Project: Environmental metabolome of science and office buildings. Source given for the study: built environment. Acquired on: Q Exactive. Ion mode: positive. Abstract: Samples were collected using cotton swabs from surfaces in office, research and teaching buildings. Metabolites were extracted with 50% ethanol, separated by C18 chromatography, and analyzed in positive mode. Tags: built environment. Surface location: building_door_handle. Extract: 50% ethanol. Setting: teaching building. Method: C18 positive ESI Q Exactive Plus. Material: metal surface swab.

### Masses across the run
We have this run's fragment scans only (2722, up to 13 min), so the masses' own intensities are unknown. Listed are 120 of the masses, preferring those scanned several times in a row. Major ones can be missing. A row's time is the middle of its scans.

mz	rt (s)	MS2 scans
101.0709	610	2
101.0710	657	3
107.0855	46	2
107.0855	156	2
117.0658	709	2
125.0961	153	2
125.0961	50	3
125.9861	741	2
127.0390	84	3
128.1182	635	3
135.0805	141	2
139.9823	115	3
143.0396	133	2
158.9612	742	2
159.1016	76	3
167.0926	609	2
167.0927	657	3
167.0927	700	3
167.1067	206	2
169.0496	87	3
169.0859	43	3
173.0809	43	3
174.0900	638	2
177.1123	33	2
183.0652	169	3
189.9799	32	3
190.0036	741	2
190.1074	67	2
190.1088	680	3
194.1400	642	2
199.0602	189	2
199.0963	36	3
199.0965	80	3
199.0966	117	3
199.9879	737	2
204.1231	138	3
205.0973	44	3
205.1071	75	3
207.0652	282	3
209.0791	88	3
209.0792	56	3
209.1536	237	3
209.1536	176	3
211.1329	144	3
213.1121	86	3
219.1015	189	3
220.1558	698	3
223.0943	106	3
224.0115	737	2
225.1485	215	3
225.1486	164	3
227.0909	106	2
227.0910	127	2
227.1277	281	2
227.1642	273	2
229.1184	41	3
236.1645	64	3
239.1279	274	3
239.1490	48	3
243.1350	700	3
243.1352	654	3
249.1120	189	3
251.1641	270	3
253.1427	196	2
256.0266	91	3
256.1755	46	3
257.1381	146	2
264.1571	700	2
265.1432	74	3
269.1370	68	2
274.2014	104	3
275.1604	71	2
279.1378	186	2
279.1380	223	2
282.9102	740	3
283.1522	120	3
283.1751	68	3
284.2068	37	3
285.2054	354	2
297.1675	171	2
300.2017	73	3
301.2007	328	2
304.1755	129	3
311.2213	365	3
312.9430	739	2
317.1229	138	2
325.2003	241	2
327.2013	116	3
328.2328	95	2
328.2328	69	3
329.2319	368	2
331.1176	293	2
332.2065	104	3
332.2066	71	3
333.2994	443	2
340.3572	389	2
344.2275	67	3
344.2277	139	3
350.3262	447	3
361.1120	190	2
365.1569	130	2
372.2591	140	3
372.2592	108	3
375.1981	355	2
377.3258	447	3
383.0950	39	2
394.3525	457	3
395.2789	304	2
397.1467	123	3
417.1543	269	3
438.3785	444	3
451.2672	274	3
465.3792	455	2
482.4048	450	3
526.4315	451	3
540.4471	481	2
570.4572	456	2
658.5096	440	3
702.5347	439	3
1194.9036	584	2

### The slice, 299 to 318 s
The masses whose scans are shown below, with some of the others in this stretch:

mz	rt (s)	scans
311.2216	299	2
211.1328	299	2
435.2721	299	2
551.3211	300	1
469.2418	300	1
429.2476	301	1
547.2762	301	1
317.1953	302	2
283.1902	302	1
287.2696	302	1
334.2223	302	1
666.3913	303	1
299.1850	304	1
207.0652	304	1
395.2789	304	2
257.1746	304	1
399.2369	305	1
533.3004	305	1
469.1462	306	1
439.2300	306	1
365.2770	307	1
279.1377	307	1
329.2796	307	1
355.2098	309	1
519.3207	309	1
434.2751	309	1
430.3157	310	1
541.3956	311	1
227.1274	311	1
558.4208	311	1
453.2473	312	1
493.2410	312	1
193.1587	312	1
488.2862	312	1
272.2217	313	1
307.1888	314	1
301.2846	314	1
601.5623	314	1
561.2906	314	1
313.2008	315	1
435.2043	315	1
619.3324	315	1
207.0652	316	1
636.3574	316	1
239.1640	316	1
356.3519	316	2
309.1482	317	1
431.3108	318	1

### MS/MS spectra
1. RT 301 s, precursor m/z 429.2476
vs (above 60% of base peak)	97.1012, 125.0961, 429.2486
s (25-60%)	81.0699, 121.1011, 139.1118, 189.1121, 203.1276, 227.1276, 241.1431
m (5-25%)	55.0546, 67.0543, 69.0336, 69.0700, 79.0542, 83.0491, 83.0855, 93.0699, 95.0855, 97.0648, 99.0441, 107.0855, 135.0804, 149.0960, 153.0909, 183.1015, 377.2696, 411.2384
Ion formula C22H37O8+; adduct and structure open.
Assigned peaks:
  429.2486 = C22H37O8+ precursor
  411.2384 = C22H35O7+ loss of H2O
  241.1431 = C13H21O4+ loss of C9H16O4
  227.1276 = C12H19O4+
  203.1276 = C10H19O4+
  189.1121 = C9H17O4+
  183.1015 = C10H15O3+
  153.0909 = C9H13O2+
  149.0960 = C10H13O+
  139.1118 = C9H15O+
  135.0804 = C9H11O+
  125.0961 = C8H13O+
  121.1011 = C9H13+
  107.0855 = C8H11+
  99.0441 = C5H7O2+
  97.1012 = C7H13+
  97.0648 = C6H9O+
  95.0855 = C7H11+
  93.0699 = C7H9+
  83.0855 = C6H11+
  83.0491 = C5H7O+
  81.0699 = C6H9+
  79.0542 = C6H7+
  69.0700 = C5H9+
  69.0336 = C4H5O+
  67.0543 = C5H7+
  55.0546 = C4H7+

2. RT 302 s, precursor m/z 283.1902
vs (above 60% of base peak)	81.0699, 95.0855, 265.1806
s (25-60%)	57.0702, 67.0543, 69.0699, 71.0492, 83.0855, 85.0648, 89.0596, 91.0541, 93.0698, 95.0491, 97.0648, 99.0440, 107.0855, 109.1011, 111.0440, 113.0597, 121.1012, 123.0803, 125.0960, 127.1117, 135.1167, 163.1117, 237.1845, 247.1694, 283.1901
Ion formula C16H27O4+; adduct and structure open.
Assigned peaks:
  283.1901 = C16H27O4+ precursor
  265.1806 = C16H25O3+ loss of H2O
  247.1694 = C16H23O2+ loss of 2 H2O
  237.1845 = C15H25O2+ loss of CH2O2
  163.1117 = C11H15O+ loss of C5H12O3
  135.1167 = C10H15+ loss of C6H12O4
  127.1117 = C8H15O+ loss of C8H12O3
  125.0960 = C8H13O+ loss of C8H14O3
  123.0803 = C8H11O+ loss of C8H16O3
  121.1012 = C9H13+ loss of C7H14O4
  113.0597 = C6H9O2+ loss of C10H18O2
  111.0440 = C6H7O2+ loss of C10H20O2
  109.1011 = C8H13+ loss of C8H14O4
  107.0855 = C8H11+ loss of C8H16O4
  99.0440 = C5H7O2+ loss of C11H20O2
  97.0648 = C6H9O+ loss of C10H18O3
  95.0855 = C7H11+ loss of C9H16O4
  95.0491 = C6H7O+ loss of C10H20O3
  93.0698 = C7H9+ loss of C9H18O4
  91.0541 = C7H7+ loss of C9H20O4
  85.0648 = C5H9O+ loss of C11H18O3
  83.0855 = C6H11+
  81.0699 = C6H9+
  71.0492 = C4H7O+
  69.0699 = C5H9+
  67.0543 = C5H7+
  57.0702 = C4H9+

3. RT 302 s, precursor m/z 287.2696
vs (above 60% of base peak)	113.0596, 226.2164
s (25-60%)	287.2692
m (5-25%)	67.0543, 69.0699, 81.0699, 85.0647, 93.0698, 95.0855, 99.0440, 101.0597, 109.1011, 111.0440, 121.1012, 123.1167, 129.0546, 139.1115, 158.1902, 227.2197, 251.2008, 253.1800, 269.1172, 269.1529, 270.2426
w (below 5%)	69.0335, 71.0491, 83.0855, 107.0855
Likely formula C16H34N2O2 ([M+H]+, ion C16H35N2O2+).
Assigned peaks:
  287.2692 = C16H35N2O2+ precursor
  270.2426 = C16H32NO2+ loss of NH3
  226.2164 = C14H28NO+ loss of C2H7NO
  158.1902 = C10H24N+ loss of C6H11NO2
  139.1115 = C9H15O+
  123.1167 = C9H15+
  121.1012 = C9H13+
  113.0596 = C6H9O2+
  111.0440 = C6H7O2+
  109.1011 = C8H13+
  107.0855 = C8H11+
  101.0597 = C5H9O2+ loss of C11H26N2
  99.0440 = C5H7O2+
  95.0855 = C7H11+
  93.0698 = C7H9+
  85.0647 = C5H9O+
  83.0855 = C6H11+
  81.0699 = C6H9+
  71.0491 = C4H7O+
  69.0699 = C5H9+
  69.0335 = C4H5O+
  67.0543 = C5H7+

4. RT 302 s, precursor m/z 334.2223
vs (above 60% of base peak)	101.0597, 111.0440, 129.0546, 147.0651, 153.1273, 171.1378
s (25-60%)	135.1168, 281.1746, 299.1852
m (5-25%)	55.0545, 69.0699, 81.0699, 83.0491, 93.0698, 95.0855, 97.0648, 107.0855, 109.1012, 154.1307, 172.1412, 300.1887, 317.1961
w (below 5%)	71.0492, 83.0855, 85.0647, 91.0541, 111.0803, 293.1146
Likely formula C16H28O6 ([M+NH4]+, ion C16H32NO6+).
Assigned peaks:
  317.1961 = C16H29O6+ loss of NH3
  299.1852 = C16H27O5+ loss of H2O + NH3
  281.1746 = C16H25O4+ loss of 2 H2O + NH3
  171.1378 = C10H19O2+ loss of C6H13NO4
  153.1273 = C10H17O+ loss of C6H15NO5
  147.0651 = C6H11O4+ loss of C10H21NO2
  135.1168 = C10H15+
  129.0546 = C6H9O3+
  111.0803 = C7H11O+
  111.0440 = C6H7O2+
  109.1012 = C8H13+
  107.0855 = C8H11+
  101.0597 = C5H9O2+
  97.0648 = C6H9O+
  95.0855 = C7H11+
  93.0698 = C7H9+
  91.0541 = C7H7+
  85.0647 = C5H9O+
  83.0855 = C6H11+
  83.0491 = C5H7O+
  81.0699 = C6H9+
  71.0492 = C4H7O+
  69.0699 = C5H9+
  55.0545 = C4H7+
Chance of each structure for C16H28O6 [M+NH4]+:
  17% O=C(O)CCCCCCCCCOC(=O)CCCCC(=O)O (in silico)
  83% none of these

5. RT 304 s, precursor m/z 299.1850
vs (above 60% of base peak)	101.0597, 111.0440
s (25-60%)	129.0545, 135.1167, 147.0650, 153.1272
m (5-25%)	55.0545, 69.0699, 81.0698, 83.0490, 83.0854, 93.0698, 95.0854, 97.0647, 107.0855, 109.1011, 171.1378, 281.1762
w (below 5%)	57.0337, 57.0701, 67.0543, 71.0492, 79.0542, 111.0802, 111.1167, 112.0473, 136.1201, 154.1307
Appears at about the same time as scan 4, and the two masses fit one molecule, C16H28O6, as [M+NH4]+ there and [M+H-H2O]+ here. So this ion is probably C16H27O5+.
Assigned peaks:
  171.1378 = C10H19O2+ loss of C6H8O3
  153.1272 = C10H17O+ loss of C6H10O4
  147.0650 = C6H11O4+ loss of C10H16O
  135.1167 = C10H15+ loss of C6H12O5
  129.0545 = C6H9O3+ loss of C10H18O2
  111.0440 = C6H7O2+ loss of C10H20O3
  109.1011 = C8H13+ loss of C8H14O5
  107.0855 = C8H11+ loss of C8H16O5
  101.0597 = C5H9O2+ loss of C11H18O3
  97.0647 = C6H9O+
  95.0854 = C7H11+
  93.0698 = C7H9+
  83.0854 = C6H11+
  83.0490 = C5H7O+
  81.0698 = C6H9+
  69.0699 = C5H9+
  55.0545 = C4H7+

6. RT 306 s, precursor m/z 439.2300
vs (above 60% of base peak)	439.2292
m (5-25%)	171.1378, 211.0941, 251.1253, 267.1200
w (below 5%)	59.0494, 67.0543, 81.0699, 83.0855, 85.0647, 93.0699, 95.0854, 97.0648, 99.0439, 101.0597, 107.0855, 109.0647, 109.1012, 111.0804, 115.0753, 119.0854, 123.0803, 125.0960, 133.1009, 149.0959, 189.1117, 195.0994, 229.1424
Likely formula C21H36O8 ([M+Na]+, ion C21H36NaO8+).
Assigned peaks:
  439.2292 = C21H36NaO8+ precursor
  267.1200 = C12H20NaO5+ loss of C9H16O3
  251.1253 = C12H20NaO4+ loss of C9H16O4
  229.1424 = C12H21O4+
  211.0941 = C9H16NaO4+
  195.0994 = C9H16NaO3+
  189.1117 = C9H17O4+
  171.1378 = C10H19O2+
  149.0959 = C10H13O+
  133.1009 = C10H13+
  125.0960 = C8H13O+
  123.0803 = C8H11O+
  119.0854 = C9H11+
  115.0753 = C6H11O2+
  111.0804 = C7H11O+
  109.1012 = C8H13+
  109.0647 = C7H9O+
  107.0855 = C8H11+
  101.0597 = C5H9O2+
  99.0439 = C5H7O2+
  97.0648 = C6H9O+
  95.0854 = C7H11+
  93.0699 = C7H9+
  85.0647 = C5H9O+
  83.0855 = C6H11+
  81.0699 = C6H9+
  67.0543 = C5H7+
  59.0494 = C3H7O+

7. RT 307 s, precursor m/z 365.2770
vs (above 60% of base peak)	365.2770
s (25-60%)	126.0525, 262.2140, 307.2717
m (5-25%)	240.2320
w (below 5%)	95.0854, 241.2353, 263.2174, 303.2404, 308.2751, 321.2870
Lauramidopropyl betaine, CCCCCCCCCCCC(=O)NCCC[N+](C)(C)CC(=O)[O-] or a close isomer (C19H38N2O3, [M+Na]+).
Assigned peaks:
  365.2770 = C19H38N2NaO3+ precursor
  307.2717 = C17H36N2NaO+ loss of C2H2O2
  262.2140 = C15H29NNaO+ loss of C4H9NO2
  240.2320 = C15H30NO+ loss of C4H8NNaO2
  126.0525 = C4H9NNaO2+

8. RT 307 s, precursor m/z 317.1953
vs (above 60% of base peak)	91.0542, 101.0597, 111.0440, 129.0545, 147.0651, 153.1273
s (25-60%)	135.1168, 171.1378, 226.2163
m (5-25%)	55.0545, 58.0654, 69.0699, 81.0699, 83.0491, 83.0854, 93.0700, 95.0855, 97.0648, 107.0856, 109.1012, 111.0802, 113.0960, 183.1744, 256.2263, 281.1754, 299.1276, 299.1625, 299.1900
Appears at about the same time as scan 4, and the two masses fit one molecule, C16H28O6, as [M+NH4]+ there and [M+H]+ here. That would make the ion C16H29O6+.
Assigned peaks:
  281.1754 = C16H25O4+ loss of 2 H2O
  183.1744 = C12H23O+ loss of C4H6O5
  171.1378 = C10H19O2+ loss of C6H10O4
  153.1273 = C10H17O+ loss of C6H12O5
  147.0651 = C6H11O4+ loss of C10H18O2
  135.1168 = C10H15+ loss of C6H14O6
  129.0545 = C6H9O3+ loss of C10H20O3
  113.0960 = C7H13O+
  111.0802 = C7H11O+
  111.0440 = C6H7O2+
  109.1012 = C8H13+
  107.0856 = C8H11+
  101.0597 = C5H9O2+
  97.0648 = C6H9O+
  95.0855 = C7H11+
  93.0700 = C7H9+
  91.0542 = C7H7+
  83.0854 = C6H11+
  83.0491 = C5H7O+
  81.0699 = C6H9+
  69.0699 = C5H9+
  55.0545 = C4H7+

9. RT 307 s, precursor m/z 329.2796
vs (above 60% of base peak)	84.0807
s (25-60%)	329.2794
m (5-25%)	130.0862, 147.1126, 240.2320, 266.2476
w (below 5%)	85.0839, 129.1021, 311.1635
Lauroyl Lysine, C18H36N2O3, [M+H]+, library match (level 2). SMILES C(CCCCCC)CCCCC(=O)NCCCCC(N)C(=O)O Chain isomers are possible.
Assigned peaks:
  329.2794 = C18H37N2O3+ precursor
  266.2476 = C17H32NO+ loss of CH5NO2
  147.1126 = C6H15N2O2+ loss of C12H22O
  130.0862 = C6H12NO2+ loss of C12H25NO
  129.1021 = C6H13N2O+
  84.0807 = C5H10N+

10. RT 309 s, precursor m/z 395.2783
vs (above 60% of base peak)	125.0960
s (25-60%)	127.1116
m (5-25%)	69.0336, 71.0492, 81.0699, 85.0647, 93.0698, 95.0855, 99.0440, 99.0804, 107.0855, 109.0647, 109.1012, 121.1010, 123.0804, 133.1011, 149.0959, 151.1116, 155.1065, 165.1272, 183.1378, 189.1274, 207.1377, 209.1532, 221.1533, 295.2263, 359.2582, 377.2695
Ion formula C23H39O5+; adduct and structure open.
Assigned peaks:
  377.2695 = C23H37O4+ loss of H2O
  359.2582 = C23H35O3+ loss of 2 H2O
  295.2263 = C18H31O3+ loss of C5H8O2
  221.1533 = C14H21O2+ loss of C9H18O3
  209.1532 = C13H21O2+ loss of C10H18O3
  207.1377 = C13H19O2+ loss of C10H20O3
  189.1274 = C13H17O+
  183.1378 = C11H19O2+
  165.1272 = C11H17O+
  155.1065 = C9H15O2+
  151.1116 = C10H15O+
  149.0959 = C10H13O+
  133.1011 = C10H13+
  127.1116 = C8H15O+
  125.0960 = C8H13O+
  123.0804 = C8H11O+
  121.1010 = C9H13+
  109.1012 = C8H13+
  109.0647 = C7H9O+
  107.0855 = C8H11+
  99.0804 = C6H11O+
  99.0440 = C5H7O2+
  95.0855 = C7H11+
  93.0698 = C7H9+
  85.0647 = C5H9O+
  81.0699 = C6H9+
  71.0492 = C4H7O+
  69.0336 = C4H5O+

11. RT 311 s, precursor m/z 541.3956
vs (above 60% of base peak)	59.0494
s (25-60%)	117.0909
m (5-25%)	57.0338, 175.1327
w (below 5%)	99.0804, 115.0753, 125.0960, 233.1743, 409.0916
[M+H]+ of PPG (9) (C27H56O10); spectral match. CC(O)COC(C)COC(C)COC(C)COC(C)COC(C)COC(C)COC(C)COC(C)CO.
Assigned peaks:
  233.1743 = C12H25O4+
  175.1327 = C9H19O3+
  117.0909 = C6H13O2+
  115.0753 = C6H11O2+
  99.0804 = C6H11O+
  59.0494 = C3H7O+
  57.0338 = C3H5O+

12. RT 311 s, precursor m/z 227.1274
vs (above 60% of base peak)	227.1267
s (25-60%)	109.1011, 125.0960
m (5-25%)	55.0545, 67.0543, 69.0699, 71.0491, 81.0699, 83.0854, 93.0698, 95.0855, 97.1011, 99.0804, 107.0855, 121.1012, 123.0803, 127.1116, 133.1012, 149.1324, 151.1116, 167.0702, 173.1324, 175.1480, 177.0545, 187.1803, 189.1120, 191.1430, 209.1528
Ion formula C12H19O4+; adduct and structure open.
Assigned peaks:
  227.1267 = C12H19O4+ precursor
  189.1120 = C9H17O4+ loss of C3H2
  167.0702 = C9H11O3+ loss of C3H8O
  151.1116 = C10H15O+ loss of C2H4O3
  149.1324 = C11H17+ loss of CH2O4
  133.1012 = C10H13+ loss of C2H6O4
  127.1116 = C8H15O+ loss of C4H4O3
  125.0960 = C8H13O+ loss of C4H6O3
  123.0803 = C8H11O+ loss of C4H8O3
  121.1012 = C9H13+ loss of C3H6O4
  109.1011 = C8H13+ loss of C4H6O4
  107.0855 = C8H11+ loss of C4H8O4
  99.0804 = C6H11O+ loss of C6H8O3
  97.1011 = C7H13+ loss of C5H6O4
  95.0855 = C7H11+ loss of C5H8O4
  93.0698 = C7H9+ loss of C5H10O4
  83.0854 = C6H11+ loss of C6H8O4
  81.0699 = C6H9+ loss of C6H10O4
  71.0491 = C4H7O+ loss of C8H12O3
  69.0699 = C5H9+ loss of C7H10O4
  67.0543 = C5H7+ loss of C7H12O4
  55.0545 = C4H7+ loss of C8H12O4

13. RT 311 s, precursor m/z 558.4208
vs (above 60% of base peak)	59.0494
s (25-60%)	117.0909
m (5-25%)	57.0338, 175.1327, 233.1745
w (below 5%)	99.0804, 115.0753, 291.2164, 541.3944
Comes out with scan 11, and the two masses fit one molecule, C27H56O10, as [M+H]+ there and [M+NH4]+ here. [M+NH4]+ of C27H56O10: PPG (9), CC(O)COC(C)COC(C)COC(C)COC(C)COC(C)COC(C)COC(C)COC(C)CO.
Assigned peaks:
  233.1745 = C12H25O4+
  175.1327 = C9H19O3+
  117.0909 = C6H13O2+
  115.0753 = C6H11O2+
  59.0494 = C3H7O+
  57.0338 = C3H5O+
Chance of each structure for C27H56O10 [M+NH4]+:
  97% PPG (9), CC(O)COC(C)COC(C)COC(C)COC(C)COC(C)COC(C)COC(C)COC(C)CO
  3% none of these

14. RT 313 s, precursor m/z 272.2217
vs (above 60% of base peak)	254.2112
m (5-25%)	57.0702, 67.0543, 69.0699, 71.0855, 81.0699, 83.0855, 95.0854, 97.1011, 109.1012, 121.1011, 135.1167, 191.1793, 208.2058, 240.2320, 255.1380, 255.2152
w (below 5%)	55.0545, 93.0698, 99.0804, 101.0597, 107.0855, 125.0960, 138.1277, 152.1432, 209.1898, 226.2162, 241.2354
Likely formula C15H29NO3 ([M+H]+, ion C15H30NO3+).
Assigned peaks:
  254.2112 = C15H28NO2+ loss of H2O
  226.2162 = C14H28NO+ loss of CH2O2
  209.1898 = C14H25O+ loss of CH5NO2
  208.2058 = C14H26N+ loss of CH2O2 + H2O
  191.1793 = C14H23+
  152.1432 = C10H18N+ loss of C5H12O3
  138.1277 = C9H16N+ loss of C6H14O3
  135.1167 = C10H15+
  121.1011 = C9H13+
  109.1012 = C8H13+ loss of C7H17NO3
  107.0855 = C8H11+
  99.0804 = C6H11O+ loss of C9H19NO2
  97.1011 = C7H13+ loss of C8H17NO3
  95.0854 = C7H11+ loss of C8H19NO3
  93.0698 = C7H9+
  83.0855 = C6H11+ loss of C9H19NO3
  81.0699 = C6H9+ loss of C9H21NO3
  71.0855 = C5H11+
  69.0699 = C5H9+
  67.0543 = C5H7+
  57.0702 = C4H9+
Chance of each structure for C15H29NO3 [M+H]+:
  16% 15-amino-15-oxopentadecanoic acid, NC(=O)CCCCCCCCCCCCCC(=O)O (in silico)
  84% none of these

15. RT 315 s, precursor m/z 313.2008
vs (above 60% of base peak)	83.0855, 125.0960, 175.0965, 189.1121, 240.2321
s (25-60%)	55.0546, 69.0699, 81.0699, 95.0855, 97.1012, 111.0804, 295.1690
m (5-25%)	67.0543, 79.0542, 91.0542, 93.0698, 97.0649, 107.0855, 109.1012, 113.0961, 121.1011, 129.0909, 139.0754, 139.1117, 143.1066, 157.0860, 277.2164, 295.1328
Tentative composition C17H29O5+. A better scan would help confirm this.
Assigned peaks:
  189.1121 = C9H17O4+ loss of C8H12O
  175.0965 = C8H15O4+ loss of C9H14O
  157.0860 = C8H13O3+ loss of C9H16O2
  143.1066 = C8H15O2+ loss of C9H14O3
  139.1117 = C9H15O+ loss of C8H14O4
  139.0754 = C8H11O2+ loss of C9H18O3
  129.0909 = C7H13O2+ loss of C10H16O3
  125.0960 = C8H13O+ loss of C9H16O4
  121.1011 = C9H13+ loss of C8H16O5
  113.0961 = C7H13O+
  111.0804 = C7H11O+
  109.1012 = C8H13+
  107.0855 = C8H11+
  97.1012 = C7H13+
  97.0649 = C6H9O+
  95.0855 = C7H11+
  93.0698 = C7H9+
  91.0542 = C7H7+
  83.0855 = C6H11+
  81.0699 = C6H9+
  79.0542 = C6H7+
  69.0699 = C5H9+
  67.0543 = C5H7+
  55.0546 = C4H7+

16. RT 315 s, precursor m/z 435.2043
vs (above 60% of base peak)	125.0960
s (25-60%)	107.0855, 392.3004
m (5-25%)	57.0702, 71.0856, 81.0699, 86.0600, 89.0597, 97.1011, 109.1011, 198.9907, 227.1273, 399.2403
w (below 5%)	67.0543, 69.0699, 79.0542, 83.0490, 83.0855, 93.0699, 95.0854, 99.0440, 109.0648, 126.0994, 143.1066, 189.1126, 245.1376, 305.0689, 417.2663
Low-mass fragments fit 125.0960 C8H13O+, 109.1011 C8H13+, 107.0855 C8H11+, 97.1011 C7H13+, 89.0597 C4H9O2+, 86.0600 C4H8NO+, 81.0699 C6H9+, 71.0856 C5H11+, 57.0702 C4H9+. Ranked ion formulas (unconfirmed): C23H32ClN2O4+ 0.10.

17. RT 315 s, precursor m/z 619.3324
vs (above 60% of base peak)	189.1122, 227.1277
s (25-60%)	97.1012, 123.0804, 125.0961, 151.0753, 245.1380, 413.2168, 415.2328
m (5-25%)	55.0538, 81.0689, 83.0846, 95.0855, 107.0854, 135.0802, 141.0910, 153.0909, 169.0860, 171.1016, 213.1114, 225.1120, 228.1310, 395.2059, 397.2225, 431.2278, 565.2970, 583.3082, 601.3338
Tentative composition C30H51O13+.
Assigned peaks:
  431.2278 = C21H35O9+ loss of C9H16O4
  415.2328 = C21H35O8+
  413.2168 = C21H33O8+
  397.2225 = C21H33O7+
  395.2059 = C21H31O7+
  245.1380 = C12H21O5+
  227.1277 = C12H19O4+
  225.1120 = C12H17O4+
  213.1114 = C11H17O4+
  189.1122 = C9H17O4+
  171.1016 = C9H15O3+
  169.0860 = C9H13O3+
  153.0909 = C9H13O2+
  151.0753 = C9H11O2+
  141.0910 = C8H13O2+
  135.0802 = C9H11O+
  125.0961 = C8H13O+
  123.0804 = C8H11O+
  107.0854 = C8H11+
  97.1012 = C7H13+
  95.0855 = C7H11+
  83.0846 = C6H11+
  81.0689 = C6H9+
  55.0538 = C4H7+

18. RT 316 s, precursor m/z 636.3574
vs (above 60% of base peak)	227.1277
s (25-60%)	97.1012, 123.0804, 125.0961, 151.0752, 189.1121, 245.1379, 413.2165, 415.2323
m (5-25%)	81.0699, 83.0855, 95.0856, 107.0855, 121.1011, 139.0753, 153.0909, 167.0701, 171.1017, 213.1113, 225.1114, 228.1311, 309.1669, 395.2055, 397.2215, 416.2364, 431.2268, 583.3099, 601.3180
Tentative composition C30H54NO13+.
Assigned peaks:
  583.3099 = C30H47O11+ loss of 2 H2O + NH3
  431.2268 = C21H35O9+
  415.2323 = C21H35O8+
  413.2165 = C21H33O8+
  397.2215 = C21H33O7+
  245.1379 = C12H21O5+
  227.1277 = C12H19O4+
  225.1114 = C12H17O4+
  213.1113 = C11H17O4+
  189.1121 = C9H17O4+
  171.1017 = C9H15O3+
  167.0701 = C9H11O3+
  153.0909 = C9H13O2+
  151.0752 = C9H11O2+
  139.0753 = C8H11O2+
  125.0961 = C8H13O+
  123.0804 = C8H11O+
  121.1011 = C9H13+
  107.0855 = C8H11+
  97.1012 = C7H13+
  95.0856 = C7H11+
  83.0855 = C6H11+
  81.0699 = C6H9+

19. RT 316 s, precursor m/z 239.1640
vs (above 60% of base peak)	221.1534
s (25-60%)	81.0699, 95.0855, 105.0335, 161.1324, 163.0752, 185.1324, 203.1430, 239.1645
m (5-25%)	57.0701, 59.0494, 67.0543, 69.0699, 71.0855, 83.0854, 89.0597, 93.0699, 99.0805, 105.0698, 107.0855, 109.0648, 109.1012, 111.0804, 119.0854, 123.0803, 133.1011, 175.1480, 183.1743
Likely formula C14H22O3 ([M+H]+, ion C14H23O3+).
Assigned peaks:
  239.1645 = C14H23O3+ precursor
  221.1534 = C14H21O2+ loss of H2O
  203.1430 = C14H19O+ loss of 2 H2O
  185.1324 = C14H17+ loss of 3 H2O
  183.1743 = C12H23O+ loss of C2O2
  175.1480 = C13H19+ loss of CH2O2 + H2O
  161.1324 = C12H17+ loss of C2H6O3
  133.1011 = C10H13+ loss of C4H10O3
  123.0803 = C8H11O+ loss of C6H12O2
  119.0854 = C9H11+ loss of C5H12O3
  111.0804 = C7H11O+ loss of C7H12O2
  109.1012 = C8H13+ loss of C6H10O3
  109.0648 = C7H9O+ loss of C7H14O2
  107.0855 = C8H11+ loss of C6H12O3
  105.0698 = C8H9+ loss of C6H14O3
  105.0335 = C7H5O+
  99.0805 = C6H11O+ loss of C8H12O2
  95.0855 = C7H11+ loss of C7H12O3
  93.0699 = C7H9+ loss of C7H14O3
  83.0854 = C6H11+ loss of C8H12O3
  81.0699 = C6H9+ loss of C8H14O3
  71.0855 = C5H11+ loss of C9H12O3
  69.0699 = C5H9+ loss of C9H14O3
  67.0543 = C5H7+ loss of C9H16O3
  59.0494 = C3H7O+ loss of C11H16O2
  57.0701 = C4H9+ loss of C10H14O3

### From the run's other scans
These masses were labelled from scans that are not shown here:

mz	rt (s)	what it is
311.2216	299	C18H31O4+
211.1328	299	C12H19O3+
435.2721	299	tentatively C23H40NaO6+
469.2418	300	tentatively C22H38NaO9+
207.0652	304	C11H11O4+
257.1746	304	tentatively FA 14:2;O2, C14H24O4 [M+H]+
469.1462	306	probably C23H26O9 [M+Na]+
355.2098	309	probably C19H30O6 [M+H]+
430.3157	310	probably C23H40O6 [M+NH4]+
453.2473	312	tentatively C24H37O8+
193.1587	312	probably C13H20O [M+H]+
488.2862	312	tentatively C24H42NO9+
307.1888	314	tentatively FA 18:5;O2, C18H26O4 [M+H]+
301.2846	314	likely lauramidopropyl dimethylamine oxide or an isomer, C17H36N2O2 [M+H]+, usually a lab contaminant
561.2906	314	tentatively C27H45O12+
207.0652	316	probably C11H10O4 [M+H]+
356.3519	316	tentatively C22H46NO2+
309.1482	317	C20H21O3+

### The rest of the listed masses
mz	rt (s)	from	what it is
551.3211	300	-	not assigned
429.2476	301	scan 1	C22H37O8+
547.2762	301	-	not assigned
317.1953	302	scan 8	probably C16H28O6 [M+H]+
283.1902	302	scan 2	C16H27O4+
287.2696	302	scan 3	probably C16H34N2O2 [M+H]+
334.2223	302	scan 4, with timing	probably [M+NH4]+ of the molecule that gives 317.1953 (C16H28O6)
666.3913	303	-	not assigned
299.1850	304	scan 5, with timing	probably [M+H-H2O]+ of the molecule that gives 317.1953 (C16H28O6)
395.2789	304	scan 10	C23H39O5+
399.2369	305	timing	probably [M+H-H2O]+ of the molecule that gives 439.2300 (C21H36O8)
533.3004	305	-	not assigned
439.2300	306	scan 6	probably C21H36O8 [M+Na]+
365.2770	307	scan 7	Lauramidopropyl betaine or an isomer, C19H38N2O3 [M+Na]+, usually a lab contaminant
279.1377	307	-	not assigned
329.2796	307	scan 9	putatively Lauroyl Lysine or an isomer, C18H36N2O3 [M+H]+
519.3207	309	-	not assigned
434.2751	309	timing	probably [M+NH4]+ of the molecule that gives 439.2300 (C21H36O8)
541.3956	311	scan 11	putatively PPG (9), C27H56O10 [M+H]+, usually a lab contaminant
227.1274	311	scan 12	C12H19O4+
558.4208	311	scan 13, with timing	probably [M+NH4]+ of the molecule that gives 541.3956 (putatively PPG (9)), usually a lab contaminant
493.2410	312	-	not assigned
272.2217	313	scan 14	probably C15H29NO3 [M+H]+
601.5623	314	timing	probably [2M+H]+ of the molecule that gives 301.2846 (likely lauramidopropyl dimethylamine oxide or an isomer), usually a lab contaminant
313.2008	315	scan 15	tentatively C17H29O5+
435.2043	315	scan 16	not assigned
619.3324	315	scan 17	tentatively C30H51O13+
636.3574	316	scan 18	tentatively C30H54NO13+
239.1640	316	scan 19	probably C14H22O3 [M+H]+
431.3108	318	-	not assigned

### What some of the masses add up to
- At 302 s, 3 masses probably come from one molecule, C16H28O6: 317.1953 [M+H]+, 334.2223 [M+NH4]+ and 299.1850 [M+H-H2O]+.
- At 306 s, 3 masses probably come from one molecule, C21H36O8: 439.2300 [M+Na]+, 434.2751 [M+NH4]+ and 399.2369 [M+H-H2O]+.
- At 311 s, 2 masses probably come from one molecule, putatively PPG (9) (C27H56O10), usually a lab contaminant: 541.3956 [M+H]+ and 558.4208 [M+NH4]+.
- At 314 s, 2 masses probably come from one molecule, likely lauramidopropyl dimethylamine oxide or an isomer (C17H36N2O2), usually a lab contaminant: 301.2846 [M+H]+ and 601.5623 [2M+H]+.